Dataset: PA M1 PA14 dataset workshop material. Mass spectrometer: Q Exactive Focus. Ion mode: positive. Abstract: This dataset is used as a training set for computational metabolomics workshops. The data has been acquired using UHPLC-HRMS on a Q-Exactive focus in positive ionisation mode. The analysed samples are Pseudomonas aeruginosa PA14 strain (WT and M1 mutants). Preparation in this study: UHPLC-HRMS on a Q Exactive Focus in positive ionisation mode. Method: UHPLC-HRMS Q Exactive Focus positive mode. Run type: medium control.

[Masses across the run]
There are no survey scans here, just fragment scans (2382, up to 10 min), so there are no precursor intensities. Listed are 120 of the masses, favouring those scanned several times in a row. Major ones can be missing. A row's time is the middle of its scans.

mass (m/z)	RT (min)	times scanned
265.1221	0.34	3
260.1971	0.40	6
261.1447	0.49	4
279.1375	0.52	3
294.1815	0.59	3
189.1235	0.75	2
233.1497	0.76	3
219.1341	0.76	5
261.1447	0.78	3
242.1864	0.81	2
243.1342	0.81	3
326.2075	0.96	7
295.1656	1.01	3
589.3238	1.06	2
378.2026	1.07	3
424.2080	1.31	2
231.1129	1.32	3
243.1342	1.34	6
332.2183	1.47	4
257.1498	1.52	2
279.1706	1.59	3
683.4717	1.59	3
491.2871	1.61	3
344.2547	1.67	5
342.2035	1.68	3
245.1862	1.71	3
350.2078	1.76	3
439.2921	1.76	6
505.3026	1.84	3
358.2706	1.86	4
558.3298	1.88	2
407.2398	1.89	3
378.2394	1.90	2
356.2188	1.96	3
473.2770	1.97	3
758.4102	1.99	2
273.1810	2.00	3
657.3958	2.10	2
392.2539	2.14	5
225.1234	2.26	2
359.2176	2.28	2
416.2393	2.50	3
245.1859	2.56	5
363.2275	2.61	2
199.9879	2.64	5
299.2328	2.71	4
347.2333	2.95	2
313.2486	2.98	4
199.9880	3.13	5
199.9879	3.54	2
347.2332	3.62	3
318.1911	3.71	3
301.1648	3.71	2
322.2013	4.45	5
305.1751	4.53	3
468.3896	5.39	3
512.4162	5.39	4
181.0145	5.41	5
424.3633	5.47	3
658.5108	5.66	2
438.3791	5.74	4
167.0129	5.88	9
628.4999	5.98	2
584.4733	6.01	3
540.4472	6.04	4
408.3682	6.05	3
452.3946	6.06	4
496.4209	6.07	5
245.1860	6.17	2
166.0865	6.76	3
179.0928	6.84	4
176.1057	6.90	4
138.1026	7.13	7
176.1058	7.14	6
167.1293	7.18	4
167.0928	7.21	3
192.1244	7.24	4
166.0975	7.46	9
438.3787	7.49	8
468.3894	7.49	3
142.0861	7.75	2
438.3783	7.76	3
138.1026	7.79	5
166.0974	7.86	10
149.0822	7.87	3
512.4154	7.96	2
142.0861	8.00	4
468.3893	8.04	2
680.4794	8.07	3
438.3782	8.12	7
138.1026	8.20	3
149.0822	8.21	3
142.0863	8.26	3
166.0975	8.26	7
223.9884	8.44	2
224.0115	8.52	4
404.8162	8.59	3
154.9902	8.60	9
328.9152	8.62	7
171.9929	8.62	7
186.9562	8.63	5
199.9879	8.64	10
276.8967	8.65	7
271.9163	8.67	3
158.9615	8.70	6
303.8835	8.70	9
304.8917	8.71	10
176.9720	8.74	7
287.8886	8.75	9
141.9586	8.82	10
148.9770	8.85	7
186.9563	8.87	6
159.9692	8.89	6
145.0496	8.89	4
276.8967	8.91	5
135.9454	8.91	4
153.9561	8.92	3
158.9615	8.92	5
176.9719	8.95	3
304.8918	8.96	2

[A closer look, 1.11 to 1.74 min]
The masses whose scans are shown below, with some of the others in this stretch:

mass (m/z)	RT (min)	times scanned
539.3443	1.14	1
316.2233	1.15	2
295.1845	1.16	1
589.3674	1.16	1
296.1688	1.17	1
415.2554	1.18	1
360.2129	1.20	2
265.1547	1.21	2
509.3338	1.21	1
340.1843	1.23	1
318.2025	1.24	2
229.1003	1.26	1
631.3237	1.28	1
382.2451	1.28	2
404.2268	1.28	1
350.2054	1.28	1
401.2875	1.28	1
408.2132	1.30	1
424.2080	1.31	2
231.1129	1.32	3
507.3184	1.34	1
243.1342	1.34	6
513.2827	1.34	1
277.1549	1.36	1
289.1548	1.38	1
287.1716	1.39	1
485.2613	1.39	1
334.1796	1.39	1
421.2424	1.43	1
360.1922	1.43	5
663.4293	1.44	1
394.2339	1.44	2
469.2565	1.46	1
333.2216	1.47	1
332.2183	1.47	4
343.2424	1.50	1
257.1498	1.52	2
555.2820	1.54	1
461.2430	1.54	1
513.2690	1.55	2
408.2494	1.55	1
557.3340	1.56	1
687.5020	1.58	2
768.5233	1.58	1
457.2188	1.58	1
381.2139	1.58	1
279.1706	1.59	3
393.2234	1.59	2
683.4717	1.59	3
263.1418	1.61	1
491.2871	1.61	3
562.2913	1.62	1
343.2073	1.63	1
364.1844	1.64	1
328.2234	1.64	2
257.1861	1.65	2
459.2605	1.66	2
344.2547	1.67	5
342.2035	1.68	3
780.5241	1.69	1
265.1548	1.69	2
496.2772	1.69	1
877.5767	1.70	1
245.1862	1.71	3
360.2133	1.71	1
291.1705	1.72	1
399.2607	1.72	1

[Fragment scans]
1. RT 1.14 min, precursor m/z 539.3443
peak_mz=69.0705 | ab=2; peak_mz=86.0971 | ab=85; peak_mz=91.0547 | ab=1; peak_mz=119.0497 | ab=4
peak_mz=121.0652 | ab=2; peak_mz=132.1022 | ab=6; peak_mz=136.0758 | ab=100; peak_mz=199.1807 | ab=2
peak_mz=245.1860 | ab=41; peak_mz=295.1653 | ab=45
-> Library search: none. Formula: undetermined. By mass alone: 136.0758 C8H10NO+, 132.1022 C6H14NO2+. Often a marker: 136.0758 (tyrosine immonium); isomers are possible.

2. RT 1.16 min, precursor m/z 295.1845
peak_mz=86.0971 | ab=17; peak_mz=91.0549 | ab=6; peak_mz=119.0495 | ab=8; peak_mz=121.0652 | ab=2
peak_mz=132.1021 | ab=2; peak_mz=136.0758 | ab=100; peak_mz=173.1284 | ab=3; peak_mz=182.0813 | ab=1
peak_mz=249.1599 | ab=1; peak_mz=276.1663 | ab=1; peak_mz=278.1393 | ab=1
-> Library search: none. Candidate ion formulas, none certain: C16H27N2OS+, score 0.11. By mass alone: 136.0758 C8H10NO+, 91.0549 C7H7+. Often a marker: 136.0758 (tyrosine immonium); isomers are possible.

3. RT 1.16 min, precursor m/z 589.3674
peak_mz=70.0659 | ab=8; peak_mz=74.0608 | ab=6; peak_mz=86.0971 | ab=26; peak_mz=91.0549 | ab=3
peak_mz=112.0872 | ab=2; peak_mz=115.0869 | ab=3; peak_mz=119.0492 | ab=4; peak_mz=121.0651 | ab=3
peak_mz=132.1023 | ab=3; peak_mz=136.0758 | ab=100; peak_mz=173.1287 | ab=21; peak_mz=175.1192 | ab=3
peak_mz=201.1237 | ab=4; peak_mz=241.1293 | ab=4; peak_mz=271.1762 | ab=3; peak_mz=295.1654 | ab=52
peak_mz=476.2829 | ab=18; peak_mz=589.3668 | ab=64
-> C25H49N8O8+; most likely C25H48N8O8 as [M+H]+. No structure assigned. Confidence 0.88. Class: Carboxylic acids and derivatives. A better scan would help confirm this.
Annotated peaks:
  70.0659 = C4H8N+
  74.0608 = C3H8NO+
  86.0971 = C5H12N+
  136.0758 = C8H10NO+
  173.1287 = C8H17N2O2+
  295.1654 = C15H23N2O4+
  476.2829 = C19H38N7O7+ (loss of C6H11NO)
  589.3668 = precursor

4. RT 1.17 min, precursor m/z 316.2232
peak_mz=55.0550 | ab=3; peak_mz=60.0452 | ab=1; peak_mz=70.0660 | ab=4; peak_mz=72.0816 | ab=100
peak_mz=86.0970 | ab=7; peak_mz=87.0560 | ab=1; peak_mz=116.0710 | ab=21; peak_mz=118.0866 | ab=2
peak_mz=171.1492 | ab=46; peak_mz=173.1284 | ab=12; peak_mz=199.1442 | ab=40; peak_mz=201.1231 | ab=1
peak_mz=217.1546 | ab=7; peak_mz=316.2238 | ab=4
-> [M+H]+ of C15H29N3O4; probably CC(C)C(N)C(=O)NC(C(=O)NC(C(=O)O)C(C)C)C(C)C or a near isomer. Confidence 0.71. Class: Polypeptides.
Annotated peaks:
  70.0660 = C4H8N+
  72.0816 = C4H10N+
  86.0970 = C5H12N+
  116.0710 = C5H10NO2+
  171.1492 = C9H19N2O+ (loss of C6H11NO3)
  173.1284 = C8H17N2O2+ (loss of C7H13NO2)
  199.1442 = C10H19N2O2+ (loss of C5H11NO2)
  217.1546 = C10H21N2O3+ (loss of C5H9NO)
  316.2238 = precursor

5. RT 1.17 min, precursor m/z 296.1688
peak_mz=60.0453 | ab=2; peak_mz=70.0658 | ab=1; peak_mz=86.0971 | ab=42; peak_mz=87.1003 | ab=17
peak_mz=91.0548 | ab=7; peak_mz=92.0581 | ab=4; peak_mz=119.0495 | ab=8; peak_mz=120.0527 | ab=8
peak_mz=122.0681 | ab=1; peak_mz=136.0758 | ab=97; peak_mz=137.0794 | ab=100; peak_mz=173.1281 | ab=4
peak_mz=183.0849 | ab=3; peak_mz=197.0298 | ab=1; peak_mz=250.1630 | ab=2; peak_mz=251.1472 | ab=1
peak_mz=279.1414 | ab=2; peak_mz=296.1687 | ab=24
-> The ion is C15H23N2O4+. Confidence 0.98. Class: Carboxylic acids and derivatives. What was isolated is the M+1 isotope of that ion.

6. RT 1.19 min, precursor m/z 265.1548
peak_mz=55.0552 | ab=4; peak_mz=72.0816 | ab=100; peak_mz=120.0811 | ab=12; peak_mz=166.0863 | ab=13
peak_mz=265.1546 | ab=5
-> [M+H]+ of C14H20N2O3; probably Valylphenylalanine, CC(C)C(N)C(=O)NC(Cc1ccccc1)C(=O)O or a near isomer. Confidence 0.77. Class: Carboxylic acids and derivatives.
Annotated peaks:
  55.0552 = C4H7+
  72.0816 = C4H10N+ (loss of C10H11NO3)
  120.0811 = C8H10N+ (loss of C6H11NO3)
  166.0863 = C9H12NO2+ (loss of C5H9NO)
  265.1546 = precursor

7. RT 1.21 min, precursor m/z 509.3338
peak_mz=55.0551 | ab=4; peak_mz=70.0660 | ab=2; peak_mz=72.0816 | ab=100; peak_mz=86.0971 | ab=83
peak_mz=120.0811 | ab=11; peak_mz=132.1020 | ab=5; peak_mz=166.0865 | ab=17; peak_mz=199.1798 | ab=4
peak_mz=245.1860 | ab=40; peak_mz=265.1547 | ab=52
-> Tentative composition C26H45N4O6+. Confidence 0.70.
Annotated peaks:
  72.0816 = C4H10N+
  86.0971 = C5H12N+
  120.0811 = C8H10N+
  132.1020 = C6H14NO2+
  166.0865 = C9H12NO2+
  245.1860 = C12H25N2O3+
  265.1547 = C14H21N2O3+

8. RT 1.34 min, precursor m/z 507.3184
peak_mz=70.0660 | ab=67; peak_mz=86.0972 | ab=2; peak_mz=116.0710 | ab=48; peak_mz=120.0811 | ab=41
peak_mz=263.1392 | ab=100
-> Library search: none. Formula: undetermined. By mass alone: 120.0811 C8H10N+, 116.0710 C5H10NO2+. Often a marker: 120.0811 (phenylalanine immonium); isomers are possible.

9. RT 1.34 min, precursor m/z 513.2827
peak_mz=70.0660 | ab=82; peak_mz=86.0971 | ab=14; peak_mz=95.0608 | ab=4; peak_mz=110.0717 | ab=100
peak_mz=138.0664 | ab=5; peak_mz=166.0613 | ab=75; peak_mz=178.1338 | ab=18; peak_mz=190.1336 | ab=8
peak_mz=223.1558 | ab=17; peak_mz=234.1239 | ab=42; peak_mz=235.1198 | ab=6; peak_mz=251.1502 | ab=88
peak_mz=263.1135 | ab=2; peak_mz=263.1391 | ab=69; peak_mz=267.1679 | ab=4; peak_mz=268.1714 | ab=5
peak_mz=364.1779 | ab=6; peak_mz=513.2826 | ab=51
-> Tentatively Angiotensin I/II (5-8), CCC(C)C(N)C(=O)NC(Cc1cnc[nH]1)C(=O)N1CCCC1C(=O)NC(Cc1ccccc1)C(=O)O or a related isomer (C26H36N6O5, [M+H]+). Confidence 0.54. Class: Polypeptides.
Annotated peaks:
  70.0660 = C4H8N+
  86.0971 = C5H12N+
  95.0608 = C5H7N2+
  110.0717 = C5H8N3+
  138.0664 = C6H8N3O+
  166.0613 = C7H8N3O2+
  178.1338 = C10H16N3+
  190.1336 = C11H16N3+
  223.1558 = C11H19N4O+
  234.1239 = C12H16N3O2+
  235.1198 = C11H15N4O2+
  251.1502 = C12H19N4O2+
  263.1391 = C14H19N2O3+
  364.1779 = C20H22N5O2+ (loss of C6H15NO3)
  513.2826 = precursor

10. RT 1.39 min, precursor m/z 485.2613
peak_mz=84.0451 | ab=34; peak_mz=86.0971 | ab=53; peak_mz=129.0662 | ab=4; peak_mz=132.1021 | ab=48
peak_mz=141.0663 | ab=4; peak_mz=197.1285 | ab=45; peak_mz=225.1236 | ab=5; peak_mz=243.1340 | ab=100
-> Tentative composition C22H37N4O8+. Confidence 0.90. Class: Carboxylic acids and derivatives.
Annotated peaks:
  84.0451 = C4H6NO+
  86.0971 = C5H12N+
  129.0662 = C5H9N2O2+
  132.1021 = C6H14NO2+
  141.0663 = C6H9N2O2+
  197.1285 = C10H17N2O2+
  225.1236 = C11H17N2O3+
  243.1340 = C11H19N2O4+

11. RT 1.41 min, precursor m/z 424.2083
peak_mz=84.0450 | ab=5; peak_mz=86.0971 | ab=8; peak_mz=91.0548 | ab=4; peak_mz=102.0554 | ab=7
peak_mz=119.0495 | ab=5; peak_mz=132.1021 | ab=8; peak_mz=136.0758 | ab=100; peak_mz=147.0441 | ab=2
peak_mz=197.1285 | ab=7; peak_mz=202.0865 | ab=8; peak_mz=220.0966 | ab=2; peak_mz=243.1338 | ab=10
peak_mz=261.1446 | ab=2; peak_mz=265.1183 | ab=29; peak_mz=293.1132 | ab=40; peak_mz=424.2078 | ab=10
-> Tentatively Tyr-Glu-Ile, CCC(C)C(NC(=O)C(CCC(=O)O)NC(=O)C(N)Cc1ccc(O)cc1)C(=O)O or a related isomer (C20H29N3O7, [M+H]+). Confidence 0.52.
Ranked candidates for C20H29N3O7 [M+H]+:
  Tyr-Glu-Ile, CCC(C)C(NC(=O)C(CCC(=O)O)NC(=O)C(N)Cc1ccc(O)cc1)C(=O)O 6%
  Tyr-Glu-Leu, CC(C)CC(NC(=O)C(CCC(=O)O)NC(=O)C(N)Cc1ccc(O)cc1)C(=O)O 5%
  something else 89%
Annotated peaks:
  84.0450 = C4H6NO+
  86.0971 = C5H12N+
  102.0554 = C4H8NO2+
  119.0495 = C8H7O+
  132.1021 = C6H14NO2+
  136.0758 = C8H10NO+
  197.1285 = C10H17N2O2+
  202.0865 = C12H12NO2+
  243.1338 = C11H19N2O4+ (loss of C9H11NO3)
  265.1183 = C13H17N2O4+ (loss of C7H13NO3)
  293.1132 = C14H17N2O5+ (loss of C6H13NO2)
  424.2078 = precursor

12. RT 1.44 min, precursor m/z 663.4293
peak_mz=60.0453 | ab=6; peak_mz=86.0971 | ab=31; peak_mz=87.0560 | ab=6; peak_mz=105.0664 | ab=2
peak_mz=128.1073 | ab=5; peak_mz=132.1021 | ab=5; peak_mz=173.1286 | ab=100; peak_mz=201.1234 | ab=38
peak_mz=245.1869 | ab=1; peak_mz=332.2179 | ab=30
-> Tentative composition C30H59N6O10+. Confidence 0.63.
Ranked candidates for C15H29N3O5 [2M+H]+:
  Thr-Val-Leu, CC(C)CC(NC(=O)C(NC(=O)C(N)C(C)O)C(C)C)C(=O)O 12%
  something else 88%
Annotated peaks:
  60.0453 = C2H6NO+
  86.0971 = C5H12N+
  87.0560 = C3H7N2O+
  128.1073 = C7H14NO+
  132.1021 = C6H14NO2+
  173.1286 = C8H17N2O2+
  201.1234 = C9H17N2O3+
  332.2179 = C15H30N3O5+

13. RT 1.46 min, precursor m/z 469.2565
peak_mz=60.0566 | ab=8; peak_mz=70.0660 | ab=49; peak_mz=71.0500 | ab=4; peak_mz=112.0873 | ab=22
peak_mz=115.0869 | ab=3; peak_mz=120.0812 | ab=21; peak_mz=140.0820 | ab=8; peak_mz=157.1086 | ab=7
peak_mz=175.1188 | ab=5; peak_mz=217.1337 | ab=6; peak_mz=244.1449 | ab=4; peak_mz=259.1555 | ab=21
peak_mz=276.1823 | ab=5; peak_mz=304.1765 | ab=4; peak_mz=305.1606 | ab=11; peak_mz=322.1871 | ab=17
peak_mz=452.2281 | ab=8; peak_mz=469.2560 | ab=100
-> [M+H]+ of C24H32N6O4; probably Arg-Phe-Phe, NC(N)=NCCCC(N)C(=O)NC(Cc1ccccc1)C(=O)NC(Cc1ccccc1)C(=O)O or a near isomer. Confidence 0.71. Class: Polypeptides.
Annotated peaks:
  70.0660 = C4H8N+
  71.0500 = C4H7O+
  112.0873 = C5H10N3+
  115.0869 = C5H11N2O+
  120.0812 = C8H10N+
  140.0820 = C6H10N3O+
  157.1086 = C6H13N4O+
  175.1188 = C6H15N4O2+
  217.1337 = C13H17N2O+
  244.1449 = C14H18N3O+
  259.1555 = C14H19N4O+
  276.1823 = C14H22N5O+ (loss of C10H11NO3)
  304.1765 = C15H22N5O2+ (loss of C9H11NO2)
  305.1606 = C15H21N4O3+ (loss of C9H12N2O)
  322.1871 = C15H24N5O3+ (loss of C9H9NO)
  469.2560 = precursor

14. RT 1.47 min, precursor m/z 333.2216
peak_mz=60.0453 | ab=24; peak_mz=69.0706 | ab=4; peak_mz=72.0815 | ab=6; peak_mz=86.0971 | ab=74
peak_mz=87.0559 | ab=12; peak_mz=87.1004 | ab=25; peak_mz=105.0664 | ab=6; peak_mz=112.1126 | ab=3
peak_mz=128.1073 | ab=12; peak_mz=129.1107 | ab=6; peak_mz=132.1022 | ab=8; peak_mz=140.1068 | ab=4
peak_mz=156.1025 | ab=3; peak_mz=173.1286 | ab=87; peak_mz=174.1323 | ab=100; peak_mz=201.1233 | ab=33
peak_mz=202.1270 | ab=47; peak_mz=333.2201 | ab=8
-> The ion is C15H30N3O5+. What was isolated is the M+1 isotope of that ion. Confidence 0.98.

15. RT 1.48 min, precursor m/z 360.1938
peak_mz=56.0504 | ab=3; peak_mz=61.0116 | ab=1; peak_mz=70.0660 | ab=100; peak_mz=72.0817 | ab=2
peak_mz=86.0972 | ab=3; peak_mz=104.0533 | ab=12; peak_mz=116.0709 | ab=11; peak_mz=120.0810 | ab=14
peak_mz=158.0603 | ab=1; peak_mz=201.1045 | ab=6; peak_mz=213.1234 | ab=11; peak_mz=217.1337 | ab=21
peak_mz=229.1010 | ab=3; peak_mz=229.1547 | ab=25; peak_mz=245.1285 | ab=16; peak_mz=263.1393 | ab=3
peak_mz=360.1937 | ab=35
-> C16H30N3O4S+; most likely C16H29N3O4S as [M+H]+. No structure assigned. Confidence 0.76.
Ranked candidates for C16H29N3O4S [M+H]+:
  Met-Pro-Ile, CCC(C)C(NC(=O)C1CCCN1C(=O)C(N)CCSC)C(=O)O 19%
  Met-Pro-Leu, CSCCC(N)C(=O)N1CCCC1C(=O)NC(CC(C)C)C(=O)O 8%
  Met-Ile-Pro, CCC(C)C(NC(=O)C(N)CCSC)C(=O)N1CCCC1C(=O)O 7%
  Met-Leu-Pro, CSCCC(N)C(=O)NC(CC(C)C)C(=O)N1CCCC1C(=O)O 3%
  something else 63%
Annotated peaks:
  70.0660 = C4H8N+
  104.0533 = C4H10NS+
  116.0709 = C5H10NO2+
  120.0810 = C8H10N+
  213.1234 = C10H17N2O3+ (loss of C6H13NOS)
  217.1337 = C13H17N2O+
  229.1547 = C11H21N2O3+ (loss of C5H9NOS)
  245.1285 = C14H17N2O2+
  360.1937 = precursor

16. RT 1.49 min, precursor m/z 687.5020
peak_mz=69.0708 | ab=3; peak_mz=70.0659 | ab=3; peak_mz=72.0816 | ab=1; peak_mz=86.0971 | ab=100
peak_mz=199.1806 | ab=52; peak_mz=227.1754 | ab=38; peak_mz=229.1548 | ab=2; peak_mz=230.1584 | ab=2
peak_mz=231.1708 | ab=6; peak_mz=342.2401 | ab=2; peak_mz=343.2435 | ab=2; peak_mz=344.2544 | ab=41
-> Tentative composition C34H67N6O8+. Confidence 0.79.
Ranked candidates for C17H33N3O4 [2M+H]+:
  Leu-Leu-Val, CC(C)CC(N)C(=O)NC(CC(C)C)C(=O)NC(C(=O)O)C(C)C 10%
  Leu-Ile-Val, CCC(C)C(NC(=O)C(N)CC(C)C)C(=O)NC(C(=O)O)C(C)C 3%
  Ile-Leu-Val, CCC(C)C(N)C(=O)NC(CC(C)C)C(=O)NC(C(=O)O)C(C)C 3%
  something else 84%
Annotated peaks:
  86.0971 = C5H12N+
  199.1806 = C11H23N2O+
  227.1754 = C12H23N2O2+
  231.1708 = C11H23N2O3+
  344.2544 = C17H34N3O4+

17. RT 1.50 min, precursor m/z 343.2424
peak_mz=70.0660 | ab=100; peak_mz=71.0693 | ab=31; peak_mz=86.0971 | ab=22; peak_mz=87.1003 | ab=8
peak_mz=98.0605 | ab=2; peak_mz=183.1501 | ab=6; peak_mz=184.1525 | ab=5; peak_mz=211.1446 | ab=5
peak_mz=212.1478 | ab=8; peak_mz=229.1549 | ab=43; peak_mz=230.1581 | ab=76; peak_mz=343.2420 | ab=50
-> Tentatively diprotin A, CCC(C)C(N)C(=O)N1CCCC1C(=O)NC(C(=O)O)C(C)CC or a related isomer (C17H31N3O4, [M+H]+). What was isolated is the M+1 isotope of that ion. Confidence 0.53.

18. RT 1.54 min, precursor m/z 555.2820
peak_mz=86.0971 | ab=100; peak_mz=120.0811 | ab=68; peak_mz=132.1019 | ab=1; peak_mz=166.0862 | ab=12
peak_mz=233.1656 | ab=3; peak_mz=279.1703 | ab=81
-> Tentative composition C29H39N4O7+. Confidence 0.52.
Annotated peaks:
  86.0971 = C5H12N+
  120.0811 = C8H10N+
  166.0862 = C9H12NO2+
  279.1703 = C15H23N2O3+

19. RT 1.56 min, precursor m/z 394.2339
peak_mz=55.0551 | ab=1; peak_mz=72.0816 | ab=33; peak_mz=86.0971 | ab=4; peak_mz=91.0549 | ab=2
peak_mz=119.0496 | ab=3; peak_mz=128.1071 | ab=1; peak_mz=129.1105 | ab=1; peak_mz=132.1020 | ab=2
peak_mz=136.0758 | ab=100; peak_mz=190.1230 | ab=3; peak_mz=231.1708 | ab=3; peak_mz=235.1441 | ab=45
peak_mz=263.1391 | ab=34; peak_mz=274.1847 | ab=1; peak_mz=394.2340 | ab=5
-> Tentatively Tyr-Val-Leu, CC(C)CC(NC(=O)C(NC(=O)C(N)Cc1ccc(O)cc1)C(C)C)C(=O)O or a related isomer (C20H31N3O5, [M+H]+). Confidence 0.52.
Ranked candidates for C20H31N3O5 [M+H]+:
  Tyr-Val-Leu, CC(C)CC(NC(=O)C(NC(=O)C(N)Cc1ccc(O)cc1)C(C)C)C(=O)O 25%
  Tyr-Val-Ile, CCC(C)C(NC(=O)C(NC(=O)C(N)Cc1ccc(O)cc1)C(C)C)C(=O)O 7%
  something else 68%
Annotated peaks:
  72.0816 = C4H10N+
  136.0758 = C8H10NO+
  235.1441 = C13H19N2O2+ (loss of C7H13NO3)
  263.1391 = C14H19N2O3+ (loss of C6H13NO2)
  394.2340 = precursor

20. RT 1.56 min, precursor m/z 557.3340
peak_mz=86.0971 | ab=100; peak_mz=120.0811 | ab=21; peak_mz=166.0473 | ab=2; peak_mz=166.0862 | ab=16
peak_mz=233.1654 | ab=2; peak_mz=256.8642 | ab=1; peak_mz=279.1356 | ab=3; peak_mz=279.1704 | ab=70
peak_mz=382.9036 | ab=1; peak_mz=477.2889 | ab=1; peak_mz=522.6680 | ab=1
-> Tentatively H-Leu-Phe-OH, CC(C)CC(N)C(=O)NC(Cc1ccccc1)C(=O)O or a related isomer (C15H22N2O3, [2M+H]+). Confidence 0.62. Class: Carboxylic acids and derivatives. Another ion of the same compound would help confirm this.
Annotated peaks:
  86.0971 = C5H12N+
  120.0811 = C8H10N+
  166.0862 = C9H12NO2+
  279.1704 = C15H23N2O3+

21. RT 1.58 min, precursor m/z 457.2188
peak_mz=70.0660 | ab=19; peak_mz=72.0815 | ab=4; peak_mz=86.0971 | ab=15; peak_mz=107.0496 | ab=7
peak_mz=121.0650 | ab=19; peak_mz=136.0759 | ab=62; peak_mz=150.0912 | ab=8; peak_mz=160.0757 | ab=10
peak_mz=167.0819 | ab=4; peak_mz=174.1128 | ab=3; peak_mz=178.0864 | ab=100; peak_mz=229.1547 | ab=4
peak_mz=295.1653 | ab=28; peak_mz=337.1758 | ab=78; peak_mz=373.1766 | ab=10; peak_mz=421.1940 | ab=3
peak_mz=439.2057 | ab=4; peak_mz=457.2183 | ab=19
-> C21H33N2O9+; most likely C21H32N2O9 as [M+H]+. No structure assigned. Confidence 0.77.
Annotated peaks:
  70.0660 = C4H8N+
  86.0971 = C5H12N+
  107.0496 = C7H7O+
  121.0650 = C8H9O+
  136.0759 = C8H10NO+
  150.0912 = C9H12NO+
  160.0757 = C10H10NO+
  178.0864 = C10H12NO2+
  295.1653 = C15H23N2O4+ (loss of C6H10O5)
  337.1758 = C17H25N2O5+ (loss of C4H8O4)
  373.1766 = C20H25N2O5+
  457.2183 = precursor

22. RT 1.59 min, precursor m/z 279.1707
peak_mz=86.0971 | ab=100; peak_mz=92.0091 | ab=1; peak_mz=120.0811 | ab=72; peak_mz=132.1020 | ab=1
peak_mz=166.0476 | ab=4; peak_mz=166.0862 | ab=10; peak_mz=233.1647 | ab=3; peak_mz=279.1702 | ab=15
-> Appears at about the same time as scan 20, and together they fit one molecule, C15H22N2O3, as [2M+H]+ there and [M+H]+ here. Tentatively H-Leu-Phe-OH, CC(C)CC(N)C(=O)NC(Cc1ccccc1)C(=O)O or a related isomer (C15H22N2O3, [M+H]+). Confidence 0.53. Class: Carboxylic acids and derivatives.
Annotated peaks:
  86.0971 = C5H12N+ (loss of C10H11NO3)
  120.0811 = C8H10N+ (loss of C7H13NO3)
  166.0862 = C9H12NO2+ (loss of C6H11NO)
  279.1702 = precursor

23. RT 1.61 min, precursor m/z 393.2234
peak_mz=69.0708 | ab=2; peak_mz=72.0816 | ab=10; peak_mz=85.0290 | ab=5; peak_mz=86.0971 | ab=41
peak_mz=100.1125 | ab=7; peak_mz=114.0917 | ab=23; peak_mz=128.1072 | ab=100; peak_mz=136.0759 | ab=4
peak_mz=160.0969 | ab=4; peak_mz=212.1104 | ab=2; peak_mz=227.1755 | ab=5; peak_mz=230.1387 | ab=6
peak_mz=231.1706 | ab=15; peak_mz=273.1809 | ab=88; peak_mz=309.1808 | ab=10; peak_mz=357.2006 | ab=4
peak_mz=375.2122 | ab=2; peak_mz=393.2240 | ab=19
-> C17H33N2O8+; most likely C17H32N2O8 as [M+H]+. No structure assigned. Confidence 0.88.
Annotated peaks:
  72.0816 = C4H10N+
  85.0290 = C4H5O2+
  86.0971 = C5H12N+
  100.1125 = C6H14N+
  114.0917 = C6H12NO+
  128.1072 = C7H14NO+
  136.0759 = C8H10NO+
  160.0969 = C7H14NO3+
  227.1755 = C12H23N2O2+ (loss of C5H10O6)
  230.1387 = C11H20NO4+ (loss of C6H13NO4)
  231.1706 = C11H23N2O3+ (loss of C6H10O5)
  273.1809 = C13H25N2O4+ (loss of C4H8O4)
  309.1808 = C16H25N2O4+
  393.2240 = precursor

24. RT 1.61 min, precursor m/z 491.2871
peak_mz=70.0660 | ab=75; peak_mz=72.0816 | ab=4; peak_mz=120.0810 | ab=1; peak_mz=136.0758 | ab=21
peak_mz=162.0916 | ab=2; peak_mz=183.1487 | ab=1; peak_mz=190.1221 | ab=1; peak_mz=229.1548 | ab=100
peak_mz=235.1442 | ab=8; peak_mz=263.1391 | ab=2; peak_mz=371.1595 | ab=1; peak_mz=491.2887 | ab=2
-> Tentative composition C25H39N4O6+. Confidence 0.89.
Annotated peaks:
  70.0660 = C4H8N+
  72.0816 = C4H10N+
  136.0758 = C8H10NO+
  229.1548 = C11H21N2O3+
  235.1442 = C13H19N2O2+
  491.2887 = precursor

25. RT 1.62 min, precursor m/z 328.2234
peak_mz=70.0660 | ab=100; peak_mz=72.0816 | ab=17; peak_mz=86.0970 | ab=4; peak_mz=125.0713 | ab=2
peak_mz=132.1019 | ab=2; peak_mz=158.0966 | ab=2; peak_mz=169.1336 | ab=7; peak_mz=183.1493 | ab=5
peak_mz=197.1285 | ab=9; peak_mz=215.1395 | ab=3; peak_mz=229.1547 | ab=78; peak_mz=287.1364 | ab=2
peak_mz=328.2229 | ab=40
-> Tentatively Diprotin B, CC(C)CC(NC(=O)C1CCCN1C(=O)C(N)C(C)C)C(=O)O or a related isomer (C16H29N3O4, [M+H]+). Confidence 0.52. Class: Carboxylic acids and derivatives.
Ranked candidates for C16H29N3O4 [M+H]+:
  Diprotin B, CC(C)CC(NC(=O)C1CCCN1C(=O)C(N)C(C)C)C(=O)O 30%
  CCC(C)C(NC(=O)C1CCCN1C(=O)C(N)C(C)C)C(=O)O 11%
  something else 59%
Annotated peaks:
  70.0660 = C4H8N+
  72.0816 = C4H10N+
  86.0970 = C5H12N+
  169.1336 = C9H17N2O+ (loss of C7H13NO3)
  183.1493 = C10H19N2O+ (loss of C6H11NO3)
  197.1285 = C10H17N2O2+ (loss of C6H13NO2)
  229.1547 = C11H21N2O3+ (loss of C5H9NO)
  328.2229 = precursor

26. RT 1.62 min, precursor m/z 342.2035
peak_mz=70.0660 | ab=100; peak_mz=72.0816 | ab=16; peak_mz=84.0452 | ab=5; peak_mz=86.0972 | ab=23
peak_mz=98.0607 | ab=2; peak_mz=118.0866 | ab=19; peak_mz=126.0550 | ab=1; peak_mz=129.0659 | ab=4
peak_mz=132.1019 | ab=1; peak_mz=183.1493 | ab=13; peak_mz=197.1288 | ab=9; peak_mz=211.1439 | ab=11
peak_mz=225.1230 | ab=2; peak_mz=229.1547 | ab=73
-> C16H28N3O5+; most likely C16H27N3O5 as [M+H]+. No structure assigned. Confidence 0.89.
Annotated peaks:
  70.0660 = C4H8N+
  72.0816 = C4H10N+
  84.0452 = C4H6NO+
  86.0972 = C5H12N+
  118.0866 = C5H12NO2+
  183.1493 = C10H19N2O+ (loss of C6H9NO4)
  197.1288 = C10H17N2O2+ (loss of C6H11NO3)
  211.1439 = C11H19N2O2+ (loss of C5H9NO3)
  229.1547 = C11H21N2O3+ (loss of C5H7NO2)

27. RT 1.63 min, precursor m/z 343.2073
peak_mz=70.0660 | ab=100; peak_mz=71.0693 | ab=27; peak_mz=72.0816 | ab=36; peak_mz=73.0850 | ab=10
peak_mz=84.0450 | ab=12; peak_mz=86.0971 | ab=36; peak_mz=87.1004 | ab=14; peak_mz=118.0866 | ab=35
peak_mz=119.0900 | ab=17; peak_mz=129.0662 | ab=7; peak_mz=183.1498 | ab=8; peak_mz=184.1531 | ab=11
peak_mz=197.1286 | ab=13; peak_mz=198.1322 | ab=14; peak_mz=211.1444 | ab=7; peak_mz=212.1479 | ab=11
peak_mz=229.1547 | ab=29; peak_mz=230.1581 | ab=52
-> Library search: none. Formula: undetermined. By mass alone: 129.0662 C5H9N2O2+, 118.0866 C5H12NO2+, 84.0450 C4H6NO+.

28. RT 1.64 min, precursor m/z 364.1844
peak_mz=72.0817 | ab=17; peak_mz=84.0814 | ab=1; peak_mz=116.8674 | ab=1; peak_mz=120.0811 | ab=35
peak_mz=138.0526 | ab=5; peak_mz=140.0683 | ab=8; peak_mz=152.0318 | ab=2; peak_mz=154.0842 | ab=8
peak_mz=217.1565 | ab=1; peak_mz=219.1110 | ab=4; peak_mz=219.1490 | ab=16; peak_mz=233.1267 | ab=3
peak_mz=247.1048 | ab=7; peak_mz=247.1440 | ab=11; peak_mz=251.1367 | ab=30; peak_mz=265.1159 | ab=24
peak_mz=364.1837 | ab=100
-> Comes out with scan 26, and the two masses fit one molecule, C16H27N3O5, as [M+H]+ there and [M+Na]+ here. That would make the ion C16H27N3NaO5+.
Annotated peaks:
  72.0817 = C4H10N+
  120.0811 = C8H10N+
  138.0526 = C5H9NNaO2+
  140.0683 = C5H11NNaO2+
  152.0318 = C5H7NNaO3+
  154.0842 = C6H13NNaO2+
  219.1110 = C10H16N2NaO2+ (loss of C6H11NO3)
  219.1490 = C13H19N2O+ (loss of C3H8NNaO4)
  233.1267 = C11H18N2NaO2+ (loss of C5H9NO3)
  247.1440 = C14H19N2O2+
  251.1367 = C11H20N2NaO3+ (loss of C5H7NO2)
  265.1159 = C11H18N2NaO4+ (loss of C5H9NO)
  364.1837 = precursor

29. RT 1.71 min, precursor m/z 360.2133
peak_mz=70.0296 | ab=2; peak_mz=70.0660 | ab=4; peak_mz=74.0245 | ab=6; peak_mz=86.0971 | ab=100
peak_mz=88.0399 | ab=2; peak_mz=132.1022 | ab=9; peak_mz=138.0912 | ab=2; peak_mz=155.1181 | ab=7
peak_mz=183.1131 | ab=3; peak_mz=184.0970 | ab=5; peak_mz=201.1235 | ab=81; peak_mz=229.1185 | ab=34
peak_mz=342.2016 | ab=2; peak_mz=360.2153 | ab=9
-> Tentatively Asp-Ile-Ile, CCC(C)C(NC(=O)C(NC(=O)C(N)CC(=O)O)C(C)CC)C(=O)O or a related isomer (C16H29N3O6, [M+H]+). Confidence 0.51.
Annotated peaks:
  74.0245 = C2H4NO2+
  86.0971 = C5H12N+
  132.1022 = C6H14NO2+
  155.1181 = C8H15N2O+
  184.0970 = C9H14NO3+ (loss of C7H16N2O3)
  201.1235 = C9H17N2O3+ (loss of C7H13NO3)
  229.1185 = C10H17N2O4+ (loss of C6H13NO2)
  360.2153 = precursor

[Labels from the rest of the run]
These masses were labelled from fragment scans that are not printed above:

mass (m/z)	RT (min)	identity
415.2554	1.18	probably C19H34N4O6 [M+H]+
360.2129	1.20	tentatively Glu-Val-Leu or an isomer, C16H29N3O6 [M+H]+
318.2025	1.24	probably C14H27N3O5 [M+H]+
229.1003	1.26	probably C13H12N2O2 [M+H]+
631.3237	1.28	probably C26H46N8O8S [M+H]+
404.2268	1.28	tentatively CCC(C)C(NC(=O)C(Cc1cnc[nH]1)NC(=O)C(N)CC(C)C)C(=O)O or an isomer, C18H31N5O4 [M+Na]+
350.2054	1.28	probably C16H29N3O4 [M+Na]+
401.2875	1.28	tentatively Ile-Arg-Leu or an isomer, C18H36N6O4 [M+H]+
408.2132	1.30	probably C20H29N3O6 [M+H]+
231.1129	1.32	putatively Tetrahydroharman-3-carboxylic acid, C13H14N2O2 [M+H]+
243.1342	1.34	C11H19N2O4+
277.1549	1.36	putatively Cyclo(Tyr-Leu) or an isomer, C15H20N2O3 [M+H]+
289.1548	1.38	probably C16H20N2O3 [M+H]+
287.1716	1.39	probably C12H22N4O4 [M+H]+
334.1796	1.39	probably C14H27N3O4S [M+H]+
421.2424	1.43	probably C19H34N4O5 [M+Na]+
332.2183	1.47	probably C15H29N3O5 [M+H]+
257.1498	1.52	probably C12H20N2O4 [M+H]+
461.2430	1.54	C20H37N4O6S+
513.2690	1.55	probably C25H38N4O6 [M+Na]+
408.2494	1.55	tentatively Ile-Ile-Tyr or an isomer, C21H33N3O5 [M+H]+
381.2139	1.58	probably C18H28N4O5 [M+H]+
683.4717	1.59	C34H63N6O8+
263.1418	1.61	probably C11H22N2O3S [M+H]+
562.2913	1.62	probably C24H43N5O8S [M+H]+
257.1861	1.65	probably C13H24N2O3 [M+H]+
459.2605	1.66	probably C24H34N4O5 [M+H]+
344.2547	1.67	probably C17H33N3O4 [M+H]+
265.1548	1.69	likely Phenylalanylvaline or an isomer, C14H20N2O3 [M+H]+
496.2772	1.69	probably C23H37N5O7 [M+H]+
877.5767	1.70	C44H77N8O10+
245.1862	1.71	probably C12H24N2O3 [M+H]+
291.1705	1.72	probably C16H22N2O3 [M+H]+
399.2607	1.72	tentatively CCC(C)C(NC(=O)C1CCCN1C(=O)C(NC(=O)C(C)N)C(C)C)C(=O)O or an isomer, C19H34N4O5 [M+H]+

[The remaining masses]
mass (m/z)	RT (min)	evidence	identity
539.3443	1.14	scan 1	unknown
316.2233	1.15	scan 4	likely CC(C)C(N)C(=O)NC(C(=O)NC(C(=O)O)C(C)C)C(C)C or an isomer, C15H29N3O4 [M+H]+
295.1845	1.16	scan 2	unknown
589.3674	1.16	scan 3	probably C25H48N8O8 [M+H]+
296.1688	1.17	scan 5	perhaps an isotope peak of C15H23N2O4+
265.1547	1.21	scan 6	likely Valylphenylalanine or an isomer, C14H20N2O3 [M+H]+
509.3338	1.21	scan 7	tentatively C26H45N4O6+
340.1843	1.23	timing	probably [M+Na]+ of the molecule that gives 318.2025 (C14H27N3O5)
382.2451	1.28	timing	probably [M+H]+ of the molecule that gives 404.2268 (C18H31N5O4)
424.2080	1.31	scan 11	tentatively Tyr-Glu-Ile or an isomer, C20H29N3O7 [M+H]+
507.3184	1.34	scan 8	unknown
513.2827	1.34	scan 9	tentatively Angiotensin I/II (5-8) or an isomer, C26H36N6O5 [M+H]+
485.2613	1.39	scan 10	tentatively C22H37N4O8+
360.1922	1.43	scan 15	probably C16H29N3O4S [M+H]+
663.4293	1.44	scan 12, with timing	probably [2M+H]+ of the molecule that gives 332.2183 (C15H29N3O5)
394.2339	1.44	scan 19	tentatively Tyr-Val-Leu or an isomer, C20H31N3O5 [M+H]+
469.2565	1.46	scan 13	likely Arg-Phe-Phe or an isomer, C24H32N6O4 [M+H]+
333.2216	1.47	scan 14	perhaps an isotope peak of C15H30N3O5+
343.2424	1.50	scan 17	perhaps an isotope peak of C17H32N3O4+
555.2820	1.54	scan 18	tentatively C29H39N4O7+
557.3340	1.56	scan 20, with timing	probably [2M+H]+ of the molecule that gives 279.1706 (tentatively H-Leu-Phe-OH or an isomer)
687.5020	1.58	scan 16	tentatively C34H67N6O8+
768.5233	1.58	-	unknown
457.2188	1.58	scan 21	probably C21H32N2O9 [M+H]+
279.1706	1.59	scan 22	tentatively H-Leu-Phe-OH or an isomer, C15H22N2O3 [M+H]+
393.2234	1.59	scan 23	probably C17H32N2O8 [M+H]+
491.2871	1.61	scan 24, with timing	probably [M+H]+ of the molecule that gives 513.2690 (C25H38N4O6)
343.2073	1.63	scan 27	unknown
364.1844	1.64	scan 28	probably C16H27N3O5 [M+Na]+
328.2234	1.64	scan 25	tentatively Diprotin B or an isomer, C16H29N3O4 [M+H]+
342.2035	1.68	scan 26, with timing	probably [M+H-H2O]+ of the molecule that gives 360.2133 (tentatively Asp-Ile-Ile or an isomer)
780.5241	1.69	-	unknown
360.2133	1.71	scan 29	tentatively Asp-Ile-Ile or an isomer, C16H29N3O6 [M+H]+

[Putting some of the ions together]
- At 1.24 min, 2 masses probably come from one molecule, C14H27N3O5: 318.2025 [M+H]+ and 340.1843 [M+Na]+.
- At 1.28 min, 2 masses probably come from one molecule, tentatively CCC(C)C(NC(=O)C(Cc1cnc[nH]1)NC(=O)C(N)CC(C)C)C(=O)O or an isomer (C18H31N5O4): 404.2268 [M+Na]+ and 382.2451 [M+H]+.
- At 1.47 min, 2 masses probably come from one molecule, C15H29N3O5: 332.2183 [M+H]+ and 663.4293 [2M+H]+.
- At 1.55 min, 2 masses probably come from one molecule, C25H38N4O6: 513.2690 [M+Na]+ and 491.2871 [M+H]+.
- At 1.59 min, 2 masses probably come from one molecule, tentatively H-Leu-Phe-OH or an isomer (C15H22N2O3): 279.1706 [M+H]+ and 557.3340 [2M+H]+.
- At 1.71 min, 2 masses probably come from one molecule, tentatively Asp-Ile-Ile or an isomer (C16H29N3O6): 360.2133 [M+H]+ and 342.2035 [M+H-H2O]+.